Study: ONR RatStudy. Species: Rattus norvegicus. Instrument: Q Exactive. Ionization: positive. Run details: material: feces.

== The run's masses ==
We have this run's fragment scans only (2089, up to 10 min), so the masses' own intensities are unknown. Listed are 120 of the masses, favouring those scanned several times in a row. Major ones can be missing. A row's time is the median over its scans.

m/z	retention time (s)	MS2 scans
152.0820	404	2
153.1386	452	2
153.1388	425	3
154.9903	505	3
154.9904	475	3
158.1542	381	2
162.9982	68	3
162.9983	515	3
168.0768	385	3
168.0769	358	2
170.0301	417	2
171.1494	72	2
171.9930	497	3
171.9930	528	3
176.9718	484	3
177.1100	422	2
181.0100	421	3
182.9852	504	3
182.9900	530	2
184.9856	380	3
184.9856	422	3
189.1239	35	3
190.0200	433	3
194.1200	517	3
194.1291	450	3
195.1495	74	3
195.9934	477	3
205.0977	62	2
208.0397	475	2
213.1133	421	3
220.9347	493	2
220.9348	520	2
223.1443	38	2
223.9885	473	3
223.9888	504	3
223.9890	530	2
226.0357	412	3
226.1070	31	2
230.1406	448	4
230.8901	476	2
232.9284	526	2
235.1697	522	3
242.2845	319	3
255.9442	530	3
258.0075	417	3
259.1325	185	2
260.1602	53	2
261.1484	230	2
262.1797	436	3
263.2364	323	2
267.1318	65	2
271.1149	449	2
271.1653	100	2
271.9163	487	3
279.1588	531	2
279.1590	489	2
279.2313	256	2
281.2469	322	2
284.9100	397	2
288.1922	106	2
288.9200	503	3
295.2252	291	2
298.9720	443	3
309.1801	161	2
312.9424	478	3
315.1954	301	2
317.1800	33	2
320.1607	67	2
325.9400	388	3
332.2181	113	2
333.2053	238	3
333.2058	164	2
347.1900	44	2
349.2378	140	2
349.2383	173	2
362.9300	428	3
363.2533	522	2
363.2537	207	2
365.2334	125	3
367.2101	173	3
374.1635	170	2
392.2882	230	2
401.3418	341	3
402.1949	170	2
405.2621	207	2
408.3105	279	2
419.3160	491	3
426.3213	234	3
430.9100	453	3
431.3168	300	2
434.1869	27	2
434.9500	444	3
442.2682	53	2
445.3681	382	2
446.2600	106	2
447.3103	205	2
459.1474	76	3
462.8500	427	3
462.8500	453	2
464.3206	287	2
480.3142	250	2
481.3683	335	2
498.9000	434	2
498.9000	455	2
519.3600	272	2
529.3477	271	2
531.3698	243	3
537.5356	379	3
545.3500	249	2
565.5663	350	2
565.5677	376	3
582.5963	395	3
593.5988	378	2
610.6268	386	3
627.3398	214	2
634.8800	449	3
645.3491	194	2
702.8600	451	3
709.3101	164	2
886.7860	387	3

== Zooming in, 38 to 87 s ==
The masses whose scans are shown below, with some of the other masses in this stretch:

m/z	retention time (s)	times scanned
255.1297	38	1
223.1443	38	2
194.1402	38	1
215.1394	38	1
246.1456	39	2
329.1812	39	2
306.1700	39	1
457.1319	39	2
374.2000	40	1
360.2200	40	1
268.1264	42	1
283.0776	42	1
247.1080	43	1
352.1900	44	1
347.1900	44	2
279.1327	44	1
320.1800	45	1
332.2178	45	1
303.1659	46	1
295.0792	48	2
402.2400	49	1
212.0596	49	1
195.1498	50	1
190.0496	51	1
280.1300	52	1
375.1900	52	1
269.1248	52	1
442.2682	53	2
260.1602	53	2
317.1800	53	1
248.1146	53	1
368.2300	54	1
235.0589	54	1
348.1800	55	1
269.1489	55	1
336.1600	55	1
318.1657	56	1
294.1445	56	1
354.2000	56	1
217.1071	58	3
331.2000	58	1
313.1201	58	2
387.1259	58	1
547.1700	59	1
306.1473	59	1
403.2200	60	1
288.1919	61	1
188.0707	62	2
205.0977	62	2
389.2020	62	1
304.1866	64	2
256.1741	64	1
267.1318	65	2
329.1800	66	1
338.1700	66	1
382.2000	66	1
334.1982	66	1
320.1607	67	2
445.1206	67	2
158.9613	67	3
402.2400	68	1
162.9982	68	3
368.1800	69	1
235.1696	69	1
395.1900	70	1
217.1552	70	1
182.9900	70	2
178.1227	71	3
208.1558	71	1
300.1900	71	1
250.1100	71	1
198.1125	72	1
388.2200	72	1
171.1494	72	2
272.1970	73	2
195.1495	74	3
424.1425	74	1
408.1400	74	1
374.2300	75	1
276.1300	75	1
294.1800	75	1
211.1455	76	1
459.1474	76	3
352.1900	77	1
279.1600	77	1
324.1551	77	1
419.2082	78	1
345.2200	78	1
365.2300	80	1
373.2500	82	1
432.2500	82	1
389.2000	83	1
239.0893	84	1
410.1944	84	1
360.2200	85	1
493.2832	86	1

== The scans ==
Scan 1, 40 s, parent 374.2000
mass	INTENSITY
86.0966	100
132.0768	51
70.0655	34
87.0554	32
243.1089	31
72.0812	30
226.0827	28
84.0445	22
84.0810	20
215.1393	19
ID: Assigned ions: 132.0768 C4H10N3O2+, 87.0554 C3H7N2O+, 86.0966 C5H12N+, 70.0655 C4H8N+. Likely formula C15H27N5O6 ([M+H]+, ion C15H28N5O6+). Estimated probability 0.99. Class: Polypeptides.
Ranked candidates for C15H27N5O6 [M+H]+: 0.09 Asn-Gln-Ile, CCC(C)C(NC(=O)C(CCC(N)=O)NC(=O)C(N)CC(N)=O)C(=O)O | 0.07 Asn-Gln-Leu, CC(C)CC(NC(=O)C(CCC(N)=O)NC(=O)C(N)CC(N)=O)C(=O)O | 0.84 not listed

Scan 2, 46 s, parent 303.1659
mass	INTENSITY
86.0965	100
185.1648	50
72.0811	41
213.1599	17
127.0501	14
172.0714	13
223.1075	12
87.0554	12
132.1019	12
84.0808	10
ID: Peaks explained: 213.1599 C11H21N2O2+, 185.1648 C10H21N2O+, 86.0965 C5H12N+, 72.0811 C4H10N+. Likely formula C12H22N4O5 ([M+H]+, ion C12H23N4O5+). Estimated probability 0.98.
Ranked candidates for C12H22N4O5 [M+H]+: 0.11 Asn-Gly-Ile, CCC(C)C(NC(=O)CNC(=O)C(N)CC(N)=O)C(=O)O | 0.06 Asn-Gly-Leu, CC(C)CC(NC(=O)CNC(=O)C(N)CC(N)=O)C(=O)O | 0.83 not listed

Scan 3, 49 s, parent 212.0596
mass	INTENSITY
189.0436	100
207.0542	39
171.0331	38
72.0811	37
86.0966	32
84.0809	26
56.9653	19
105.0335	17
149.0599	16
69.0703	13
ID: Small ions: 86.0966 C5H12N+, 84.0809 C5H10N+, 72.0811 C4H10N+, 69.0703 C5H9+.

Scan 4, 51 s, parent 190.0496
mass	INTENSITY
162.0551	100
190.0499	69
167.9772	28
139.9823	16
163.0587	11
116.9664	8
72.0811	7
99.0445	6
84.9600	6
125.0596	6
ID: Neutral losses: CO to 162.0551. Likely Kynurenic acid, O=C(O)c1cc(=O)c2ccccc2[nH]1 (C10H7NO3, [M+H]+). Estimated probability 0.80. Class: Quinolines and derivatives.
Ranked candidates for C10H7NO3 [M+H]+: 0.80 Kynurenic acid, O=C(O)c1cc(=O)c2ccccc2[nH]1 | 0.20 not listed

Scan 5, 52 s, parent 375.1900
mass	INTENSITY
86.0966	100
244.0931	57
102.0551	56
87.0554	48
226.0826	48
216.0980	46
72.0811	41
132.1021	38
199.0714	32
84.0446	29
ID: Peaks explained: 244.0931 C9H14N3O5+, 102.0551 C4H8NO2+, 87.0554 C3H7N2O+, 86.0966 C5H12N+. Likely formula C15H26N4O7 ([M+H]+, ion C15H27N4O7+). Estimated probability 0.97.
Ranked candidates for C15H26N4O7 [M+H]+: 0.09 Asn-Glu-Ile, CCC(C)C(NC(=O)C(CCC(=O)O)NC(=O)C(N)CC(N)=O)C(=O)O | 0.06 Asn-Glu-Leu, CC(C)CC(NC(=O)C(CCC(=O)O)NC(=O)C(N)CC(N)=O)C(=O)O | 0.85 not listed

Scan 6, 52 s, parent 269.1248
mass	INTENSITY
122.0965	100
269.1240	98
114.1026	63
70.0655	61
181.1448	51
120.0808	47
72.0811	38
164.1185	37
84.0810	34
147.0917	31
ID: Small ions: 122.0965 C8H12N+, 120.0808 C8H10N+, 84.0810 C5H10N+, 72.0811 C4H10N+, 70.0655 C4H8N+. Ranked ion formulas (unconfirmed): C11H17N4O4+ 0.36.

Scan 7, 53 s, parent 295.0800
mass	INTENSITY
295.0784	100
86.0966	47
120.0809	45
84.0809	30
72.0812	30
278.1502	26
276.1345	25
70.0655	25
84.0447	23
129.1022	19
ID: Small ions: 120.0809 C8H10N+, 86.0966 C5H12N+, 84.0809 C5H10N+, 72.0812 C4H10N+, 70.0655 C4H8N+.

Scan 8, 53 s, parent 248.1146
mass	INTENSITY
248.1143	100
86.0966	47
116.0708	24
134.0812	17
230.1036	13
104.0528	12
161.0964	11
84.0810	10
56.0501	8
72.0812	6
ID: Neutral losses: H2O to 230.1036. Peaks explained: 230.1036 C11H12N5O+, 116.0708 C5H10NO2+. Likely formula C11H13N5O2 ([M+H]+, ion C11H14N5O2+).

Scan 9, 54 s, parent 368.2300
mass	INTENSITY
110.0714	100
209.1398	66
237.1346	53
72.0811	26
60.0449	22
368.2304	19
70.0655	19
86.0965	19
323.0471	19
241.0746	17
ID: Fragment formulas: 237.1346 C11H17N4O2+, 209.1398 C10H17N4O+, 110.0714 C5H8N3+. Likely formula C17H29N5O4 ([M+H]+, ion C17H30N5O4+). Estimated probability 0.95.
Ranked candidates for C17H29N5O4 [M+H]+: 0.17 CCC(C)C(NC(=O)C(NC(=O)C(N)Cc1cnc[nH]1)C(C)C)C(=O)O | 0.06 CC(C)CC(NC(=O)C(NC(=O)C(N)Cc1cnc[nH]1)C(C)C)C(=O)O | 0.77 not listed

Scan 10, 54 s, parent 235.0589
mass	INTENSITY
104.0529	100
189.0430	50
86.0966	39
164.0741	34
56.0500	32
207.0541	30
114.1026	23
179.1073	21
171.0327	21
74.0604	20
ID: Small ions: 86.0966 C5H12N+, 74.0604 C3H8NO+, 56.0500 C3H6N+.

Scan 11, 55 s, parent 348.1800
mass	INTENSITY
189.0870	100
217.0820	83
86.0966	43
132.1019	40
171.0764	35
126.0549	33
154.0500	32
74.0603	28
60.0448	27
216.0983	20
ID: Small ions: 86.0966 C5H12N+, 74.0603 C3H8NO+, 60.0448 C2H6NO+.

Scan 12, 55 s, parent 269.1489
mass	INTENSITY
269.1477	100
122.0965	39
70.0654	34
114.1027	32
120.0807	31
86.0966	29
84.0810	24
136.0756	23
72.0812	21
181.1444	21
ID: Small ions: 122.0965 C8H12N+, 120.0807 C8H10N+, 86.0966 C5H12N+, 84.0810 C5H10N+, 70.0654 C4H8N+.

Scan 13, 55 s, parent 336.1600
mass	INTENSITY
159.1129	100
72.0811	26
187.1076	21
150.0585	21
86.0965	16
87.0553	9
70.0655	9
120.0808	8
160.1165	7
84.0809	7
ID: Assigned product ions: 187.1076 C8H15N2O3+, 159.1129 C7H15N2O2+, 150.0585 C5H12NO2S+, 87.0553 C3H7N2O+, 86.0965 C5H12N+, 72.0811 C4H10N+. Tentatively Ser-Val-Met, CSCCC(NC(=O)C(NC(=O)C(N)CO)C(C)C)C(=O)O or a related isomer (C13H25N3O5S, [M+H]+). Estimated probability 0.63. Class: Carboxylic acids and derivatives.

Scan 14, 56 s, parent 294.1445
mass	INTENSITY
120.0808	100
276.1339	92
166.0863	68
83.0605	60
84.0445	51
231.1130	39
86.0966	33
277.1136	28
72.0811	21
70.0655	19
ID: Neutral losses: H2O to 276.1339. Peaks explained: 276.1339 C14H18N3O3+, 231.1130 C13H15N2O2+, 166.0863 C9H12NO2+, 120.0808 C8H10N+, 84.0445 C4H6NO+, 83.0605 C4H7N2+. Tentatively Gln-Phe, NC(=O)CCC(N)C(=O)NC(Cc1ccccc1)C(=O)O or a related isomer (C14H19N3O4, [M+H]+). Estimated probability 0.67. Class: Carboxylic acids and derivatives.

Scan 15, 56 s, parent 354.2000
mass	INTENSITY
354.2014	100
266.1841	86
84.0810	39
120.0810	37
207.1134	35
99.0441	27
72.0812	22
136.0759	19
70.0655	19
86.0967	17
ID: Likely formula C15H29N3O5 ([M+Na]+, ion C15H29N3NaO5+). This ion alone may not settle the call. Estimated probability 0.82.

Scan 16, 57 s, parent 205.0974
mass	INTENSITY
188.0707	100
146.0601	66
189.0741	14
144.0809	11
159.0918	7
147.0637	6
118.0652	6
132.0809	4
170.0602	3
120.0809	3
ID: Losses: H3N (ammonia) to 188.0707, CH2O2 (formic acid (or H2O + CO)) to 159.0918. Marker ions: 159.0918 tryptophan immonium. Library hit: Tryptophan; C11H12N2O2; [M+H]+; NC(Cc1c[nH]c2ccccc12)C(=O)O. The isomer O=C(O)CNCc1c[nH]c2ccccc12 fits about as well. Compound class: Organoheterocyclic compounds > Indoles and derivatives.

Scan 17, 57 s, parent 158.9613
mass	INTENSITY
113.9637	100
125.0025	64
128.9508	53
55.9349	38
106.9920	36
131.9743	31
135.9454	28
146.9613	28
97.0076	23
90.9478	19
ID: Reads as inorganic or metal-containing ion. Estimated probability 0.80.

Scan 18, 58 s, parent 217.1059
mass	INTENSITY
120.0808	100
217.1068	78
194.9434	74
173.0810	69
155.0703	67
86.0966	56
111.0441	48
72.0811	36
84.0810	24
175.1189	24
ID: Small ions: 120.0808 C8H10N+, 86.0966 C5H12N+, 84.0810 C5H10N+, 72.0811 C4H10N+.

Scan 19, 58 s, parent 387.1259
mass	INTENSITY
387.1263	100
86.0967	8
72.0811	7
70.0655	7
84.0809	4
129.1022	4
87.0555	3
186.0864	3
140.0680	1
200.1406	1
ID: Small ions: 87.0555 C3H7N2O+, 86.0967 C5H12N+, 84.0809 C5H10N+, 72.0811 C4H10N+, 70.0655 C4H8N+. Ranked ion formulas (unconfirmed): C13H19N6O8+ 0.12.

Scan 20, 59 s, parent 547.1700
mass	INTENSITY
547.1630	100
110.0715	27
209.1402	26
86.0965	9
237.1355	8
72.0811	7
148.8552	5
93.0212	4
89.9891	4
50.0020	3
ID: Small ions: 86.0965 C5H12N+, 72.0811 C4H10N+.

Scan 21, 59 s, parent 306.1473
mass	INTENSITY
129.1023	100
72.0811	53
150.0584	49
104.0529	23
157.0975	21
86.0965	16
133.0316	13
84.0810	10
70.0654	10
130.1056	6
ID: Assigned product ions: 150.0584 C5H12NO2S+, 129.1023 C6H13N2O+, 72.0811 C4H10N+. Likely formula C12H23N3O4S ([M+H]+, ion C12H24N3O4S+). Estimated probability 0.99. Class: Carboxylic acids and derivatives.
Ranked candidates for C12H23N3O4S [M+H]+: 0.23 Val-Gly-Met, CSCCC(NC(=O)CNC(=O)C(N)C(C)C)C(=O)O | 0.10 Gly-Val-Met, CSCCC(NC(=O)C(NC(=O)CN)C(C)C)C(=O)O | 0.67 not listed

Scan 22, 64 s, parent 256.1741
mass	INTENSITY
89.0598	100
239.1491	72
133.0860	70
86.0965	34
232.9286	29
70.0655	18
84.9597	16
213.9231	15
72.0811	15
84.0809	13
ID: Fragments: 239.1491 C10H23O6+, 133.0860 C6H13O3+, 89.0598 C4H9O2+. Composition C10H26NO6+; not identified further. Estimated probability 1.00. Class: Organooxygen compounds.

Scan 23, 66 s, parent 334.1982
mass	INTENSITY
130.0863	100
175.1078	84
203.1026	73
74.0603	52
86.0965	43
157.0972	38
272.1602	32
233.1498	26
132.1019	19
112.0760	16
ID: Likely formula C14H27N3O6 ([M+H]+, ion C14H28N3O6+). This scan alone may not settle the call. Estimated probability 0.88.
Ranked candidates for C14H27N3O6 [M+H]+: 0.15 Thr-Thr-Leu, CC(C)CC(NC(=O)C(NC(=O)C(N)C(C)O)C(C)O)C(=O)O | 0.05 Thr-Thr-Ile, CCC(C)C(NC(=O)C(NC(=O)C(N)C(C)O)C(C)O)C(=O)O | 0.80 not listed

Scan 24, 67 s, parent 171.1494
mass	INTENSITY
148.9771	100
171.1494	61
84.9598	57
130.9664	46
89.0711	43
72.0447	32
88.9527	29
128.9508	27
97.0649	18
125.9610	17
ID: Fragment formulas: 97.0649 C6H9O+, 89.0711 C3H9N2O+, 72.0447 C3H6NO+. Best ion formula, uncertain: C9H19N2O+. Much of the strong signal is not assigned to this ion.

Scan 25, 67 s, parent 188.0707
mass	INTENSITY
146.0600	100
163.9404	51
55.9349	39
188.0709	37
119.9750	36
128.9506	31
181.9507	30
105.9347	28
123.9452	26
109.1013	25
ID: Elutes with scan 16, and the two masses fit one molecule, C11H12N2O2, as [M+H]+ there and [M+H-NH3]+ here. That would make the ion C11H10NO2+.

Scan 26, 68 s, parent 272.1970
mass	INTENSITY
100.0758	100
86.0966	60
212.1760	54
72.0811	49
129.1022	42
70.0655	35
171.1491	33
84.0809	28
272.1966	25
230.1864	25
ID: Neutral losses: C2H2O to 230.1864, C2H4O2 to 212.1760. Fragment formulas: 100.0758 C5H10NO+, 86.0966 C5H12N+. [M+H]+ of C13H25N3O3; best candidate, uncertain: N-[4-[3-acetamidopropyl(acetyl)amino]butyl]acetamide, CC(=O)NCCCCN(CCCNC(C)=O)C(C)=O. Estimated probability 0.54. Class: Carboxylic acids and derivatives.
Ranked candidates for C13H25N3O3 [M+H]+: 0.54 N-[4-[3-acetamidopropyl(acetyl)amino]butyl]acetamide, CC(=O)NCCCCN(CCCNC(C)=O)C(C)=O | 0.46 not listed

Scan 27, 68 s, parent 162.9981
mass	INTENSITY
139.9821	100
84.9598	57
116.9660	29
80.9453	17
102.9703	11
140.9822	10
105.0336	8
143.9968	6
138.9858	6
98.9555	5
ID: Reads as inorganic or metal-containing ion. This scan alone may not settle the call. Estimated probability 0.78.

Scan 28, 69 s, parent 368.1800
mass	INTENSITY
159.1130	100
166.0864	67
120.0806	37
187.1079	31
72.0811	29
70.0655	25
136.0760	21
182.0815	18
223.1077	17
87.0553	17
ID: Assigned ions: 166.0864 C9H12NO2+, 159.1130 C7H15N2O2+, 120.0806 C8H10N+. Tentatively Ser-Val-Tyr, CC(C)C(NC(=O)C(N)CO)C(=O)NC(Cc1ccc(O)cc1)C(=O)O or a related isomer (C17H25N3O6, [M+H]+). Estimated probability 0.52.
Ranked candidates for C17H25N3O6 [M+H]+: 0.28 Ser-Val-Tyr, CC(C)C(NC(=O)C(N)CO)C(=O)NC(Cc1ccc(O)cc1)C(=O)O | 0.05 Val-Ser-Tyr, CC(C)C(N)C(=O)NC(CO)C(=O)NC(Cc1ccc(O)cc1)C(=O)O | 0.67 not listed

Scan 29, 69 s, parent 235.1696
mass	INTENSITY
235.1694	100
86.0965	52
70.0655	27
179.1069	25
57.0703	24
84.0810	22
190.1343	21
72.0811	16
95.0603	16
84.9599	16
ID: Neutral losses: C4H8 to 179.1069. Small ions: 86.0965 C5H12N+, 84.0810 C5H10N+, 72.0811 C4H10N+, 70.0655 C4H8N+, 57.0703 C4H9+.

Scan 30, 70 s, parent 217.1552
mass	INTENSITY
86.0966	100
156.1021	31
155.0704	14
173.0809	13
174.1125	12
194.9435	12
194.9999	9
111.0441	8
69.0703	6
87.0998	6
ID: Fragments: 174.1125 C8H16NO3+, 156.1021 C8H14NO2+, 111.0441 C6H7O2+, 86.0966 C5H12N+. Likely formula C10H20N2O3 ([M+H]+, ion C10H21N2O3+). Estimated probability 0.84. Class: Carboxylic acids and derivatives.

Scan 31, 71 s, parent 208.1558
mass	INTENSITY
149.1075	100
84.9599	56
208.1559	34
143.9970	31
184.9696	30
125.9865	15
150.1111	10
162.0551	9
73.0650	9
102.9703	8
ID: Best ion formula, uncertain: C10H18N5+. This spectrum alone may not be enough to confirm it.

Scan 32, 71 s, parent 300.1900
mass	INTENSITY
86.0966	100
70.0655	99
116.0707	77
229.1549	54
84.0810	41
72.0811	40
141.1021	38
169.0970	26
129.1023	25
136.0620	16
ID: Assigned ions: 86.0966 C5H12N+, 70.0655 C4H8N+. Tentatively Ala-Pro-Ile, CCC(C)C(NC(=O)C1CCCN1C(=O)C(C)N)C(=O)O or a related isomer (C14H25N3O4, [M+H]+). Estimated probability 0.51. Class: Carboxylic acids and derivatives.
Ranked candidates for C14H25N3O4 [M+H]+: 0.10 Ala-Pro-Ile, CCC(C)C(NC(=O)C1CCCN1C(=O)C(C)N)C(=O)O | 0.05 Ala-Pro-Leu, CC(C)CC(NC(=O)C1CCCN1C(=O)C(C)N)C(=O)O | 0.85 not listed

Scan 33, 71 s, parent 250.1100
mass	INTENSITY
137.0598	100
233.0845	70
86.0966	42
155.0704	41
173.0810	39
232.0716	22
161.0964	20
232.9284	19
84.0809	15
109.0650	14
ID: Neutral losses: NH3 to 233.0845. Fragments: 233.0845 C10H17O4S+, 155.0704 C8H11O3+, 137.0598 C8H9O2+. Best ion formula, uncertain: C10H20NO4S+. Estimated probability 0.87.

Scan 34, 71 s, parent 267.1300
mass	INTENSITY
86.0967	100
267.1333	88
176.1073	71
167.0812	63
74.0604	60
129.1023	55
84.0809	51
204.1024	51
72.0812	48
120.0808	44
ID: Best ion formula, uncertain: C11H20N2NaO4+. This ion alone may not settle the call. Estimated probability 0.50.

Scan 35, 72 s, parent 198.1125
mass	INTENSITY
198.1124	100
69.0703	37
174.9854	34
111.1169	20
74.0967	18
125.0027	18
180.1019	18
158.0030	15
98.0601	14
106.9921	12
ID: Neutral losses: H2O to 180.1019, C5H7NO3 to 69.0703. Assigned product ions: 111.1169 C8H15+, 69.0703 C5H9+. Best ion formula, uncertain: C10H16NO3+. Estimated probability 0.78.

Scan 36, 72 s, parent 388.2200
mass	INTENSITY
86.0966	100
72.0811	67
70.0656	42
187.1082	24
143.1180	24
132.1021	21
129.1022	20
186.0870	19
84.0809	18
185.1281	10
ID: Best ion formula, uncertain: C16H30N5O6+. This spectrum alone may not be enough to confirm it. Estimated probability 0.55.
Ranked candidates for C16H29N5O6 [M+H]+: 0.19 Gln-Gln-Leu, CC(C)CC(NC(=O)C(CCC(N)=O)NC(=O)C(N)CCC(N)=O)C(=O)O | 0.04 Gln-Gln-Ile, CCC(C)C(NC(=O)C(CCC(N)=O)NC(=O)C(N)CCC(N)=O)C(=O)O | 0.77 not listed

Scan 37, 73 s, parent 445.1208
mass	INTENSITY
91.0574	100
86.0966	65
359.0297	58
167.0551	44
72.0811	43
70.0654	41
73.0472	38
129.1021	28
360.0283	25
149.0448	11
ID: Reads as metal adduct ion. Estimated probability 0.94.

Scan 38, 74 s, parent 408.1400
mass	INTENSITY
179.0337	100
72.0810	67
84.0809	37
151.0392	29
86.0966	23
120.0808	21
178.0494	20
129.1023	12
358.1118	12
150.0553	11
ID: Small ions: 120.0808 C8H10N+, 86.0966 C5H12N+, 84.0809 C5H10N+, 72.0810 C4H10N+. Ranked ion formulas (unconfirmed): C18H22N3O8+ 0.26.

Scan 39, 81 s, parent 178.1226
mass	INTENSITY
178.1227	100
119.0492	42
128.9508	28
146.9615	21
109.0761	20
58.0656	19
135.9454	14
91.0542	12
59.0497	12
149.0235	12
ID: Neutral losses: C3H9N to 119.0492. Assigned ions: 119.0492 C8H7O+, 58.0656 C3H8N+. [M]+ of C11H16NO; best candidate, uncertain: trimethyl(phenacyl)azanium, C[N+](C)(C)CC(=O)c1ccccc1.

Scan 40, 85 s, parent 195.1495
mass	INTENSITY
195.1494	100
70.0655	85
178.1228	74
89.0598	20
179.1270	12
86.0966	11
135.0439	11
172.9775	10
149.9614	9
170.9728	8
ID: Neutral losses: NH3 to 178.1228. Likely formula C11H15NO ([M+NH4]+, ion C11H19N2O+). This scan alone may not settle the call. Estimated probability 0.81.

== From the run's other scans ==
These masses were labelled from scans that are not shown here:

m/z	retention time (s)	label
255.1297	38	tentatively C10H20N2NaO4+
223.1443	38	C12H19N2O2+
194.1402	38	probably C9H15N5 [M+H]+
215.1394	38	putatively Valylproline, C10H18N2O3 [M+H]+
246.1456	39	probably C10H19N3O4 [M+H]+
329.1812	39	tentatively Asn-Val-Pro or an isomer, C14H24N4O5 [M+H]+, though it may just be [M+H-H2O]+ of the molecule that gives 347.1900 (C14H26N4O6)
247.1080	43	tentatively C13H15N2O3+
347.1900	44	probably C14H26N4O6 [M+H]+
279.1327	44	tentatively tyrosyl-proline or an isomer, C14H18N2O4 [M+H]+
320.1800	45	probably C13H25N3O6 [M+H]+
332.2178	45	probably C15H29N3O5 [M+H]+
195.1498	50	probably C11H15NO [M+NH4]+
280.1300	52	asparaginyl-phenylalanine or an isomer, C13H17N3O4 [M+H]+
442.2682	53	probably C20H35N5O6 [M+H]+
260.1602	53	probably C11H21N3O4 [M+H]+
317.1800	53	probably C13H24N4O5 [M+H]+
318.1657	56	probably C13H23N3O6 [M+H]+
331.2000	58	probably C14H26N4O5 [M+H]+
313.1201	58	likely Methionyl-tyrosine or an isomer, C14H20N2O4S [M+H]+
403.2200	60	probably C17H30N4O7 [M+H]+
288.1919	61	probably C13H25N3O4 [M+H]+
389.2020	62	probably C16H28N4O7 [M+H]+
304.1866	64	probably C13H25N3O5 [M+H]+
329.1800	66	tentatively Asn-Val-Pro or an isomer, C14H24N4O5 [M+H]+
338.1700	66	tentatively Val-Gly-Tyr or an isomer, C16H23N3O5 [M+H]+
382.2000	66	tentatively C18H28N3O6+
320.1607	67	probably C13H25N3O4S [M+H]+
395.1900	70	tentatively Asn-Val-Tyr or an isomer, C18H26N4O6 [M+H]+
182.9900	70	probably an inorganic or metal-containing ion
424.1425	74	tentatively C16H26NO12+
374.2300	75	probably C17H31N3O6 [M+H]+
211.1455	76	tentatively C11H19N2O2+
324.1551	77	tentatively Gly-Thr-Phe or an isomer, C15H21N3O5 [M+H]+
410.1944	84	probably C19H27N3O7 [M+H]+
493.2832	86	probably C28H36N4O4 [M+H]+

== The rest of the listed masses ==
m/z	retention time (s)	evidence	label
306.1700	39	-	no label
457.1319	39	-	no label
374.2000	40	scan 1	probably C15H27N5O6 [M+H]+
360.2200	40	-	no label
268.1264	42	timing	probably [M+Na]+ of the molecule that gives 246.1456 (C10H19N3O4)
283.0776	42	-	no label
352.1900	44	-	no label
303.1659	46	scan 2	probably C12H22N4O5 [M+H]+
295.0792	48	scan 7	no label
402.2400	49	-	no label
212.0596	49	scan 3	no label
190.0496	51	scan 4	likely Kynurenic acid, C10H7NO3 [M+H]+
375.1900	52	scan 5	probably C15H26N4O7 [M+H]+
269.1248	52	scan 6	no label
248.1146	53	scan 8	probably C11H13N5O2 [M+H]+
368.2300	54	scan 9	probably C17H29N5O4 [M+H]+
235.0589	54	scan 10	no label
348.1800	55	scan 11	no label
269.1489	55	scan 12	no label
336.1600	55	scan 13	tentatively Ser-Val-Met or an isomer, C13H25N3O5S [M+H]+
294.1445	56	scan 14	tentatively Gln-Phe or an isomer, C14H19N3O4 [M+H]+
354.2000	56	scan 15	probably C15H29N3O5 [M+Na]+
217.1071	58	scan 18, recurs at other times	no label (perhaps background, or a peak's tail)
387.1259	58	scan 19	no label
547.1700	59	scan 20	no label
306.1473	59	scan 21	probably C12H23N3O4S [M+H]+
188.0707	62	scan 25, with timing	probably [M+H-NH3]+ of the molecule that gives 205.0977 (putatively Tryptophan or an isomer)
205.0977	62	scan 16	putatively Tryptophan or an isomer, C11H12N2O2 [M+H]+
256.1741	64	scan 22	C10H26NO6+
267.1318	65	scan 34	tentatively C11H20N2NaO4+
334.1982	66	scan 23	probably C14H27N3O6 [M+H]+
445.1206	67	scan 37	probably a metal adduct ion
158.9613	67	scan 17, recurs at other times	probably an inorganic or metal-containing ion (perhaps background, or a peak's tail)
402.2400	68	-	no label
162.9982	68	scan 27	probably an inorganic or metal-containing ion
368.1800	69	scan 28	tentatively Ser-Val-Tyr or an isomer, C17H25N3O6 [M+H]+
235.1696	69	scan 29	no label
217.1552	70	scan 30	probably C10H20N2O3 [M+H]+
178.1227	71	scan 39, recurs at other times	tentatively trimethyl(phenacyl)azanium, C11H16NO [M]+ (perhaps background, or a peak's tail)
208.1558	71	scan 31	tentatively C10H18N5+
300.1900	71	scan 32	tentatively Ala-Pro-Ile or an isomer, C14H25N3O4 [M+H]+
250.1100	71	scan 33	tentatively C10H20NO4S+
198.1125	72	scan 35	tentatively C10H16NO3+
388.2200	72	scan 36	tentatively C16H30N5O6+
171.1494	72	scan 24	tentatively C9H19N2O+ (the spectrum may be mixed)
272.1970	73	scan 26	tentatively N-[4-[3-acetamidopropyl(acetyl)amino]butyl]acetamide, C13H25N3O3 [M+H]+
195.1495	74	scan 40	probably C11H15NO [M+NH4]+
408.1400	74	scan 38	no label
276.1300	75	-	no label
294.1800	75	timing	probably [M+Na]+ of the molecule that gives 272.1970 (C13H25N3O3)
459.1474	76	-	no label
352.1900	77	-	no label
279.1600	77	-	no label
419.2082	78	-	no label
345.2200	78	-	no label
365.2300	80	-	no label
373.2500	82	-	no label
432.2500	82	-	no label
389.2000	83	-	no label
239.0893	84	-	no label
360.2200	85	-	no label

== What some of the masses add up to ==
- At 39 s, 2 masses probably come from one molecule, C10H19N3O4: 246.1456 [M+H]+ and 268.1264 [M+Na]+.
- At 62 s, 2 masses probably come from one molecule, putatively Tryptophan or an isomer (C11H12N2O2): 205.0977 [M+H]+ and 188.0707 [M+H-NH3]+.
- At 73 s, 2 masses probably come from one molecule, tentatively N-[4-[3-acetamidopropyl(acetyl)amino]butyl]acetamide (C13H25N3O3): 272.1970 [M+H]+ and 294.1800 [M+Na]+.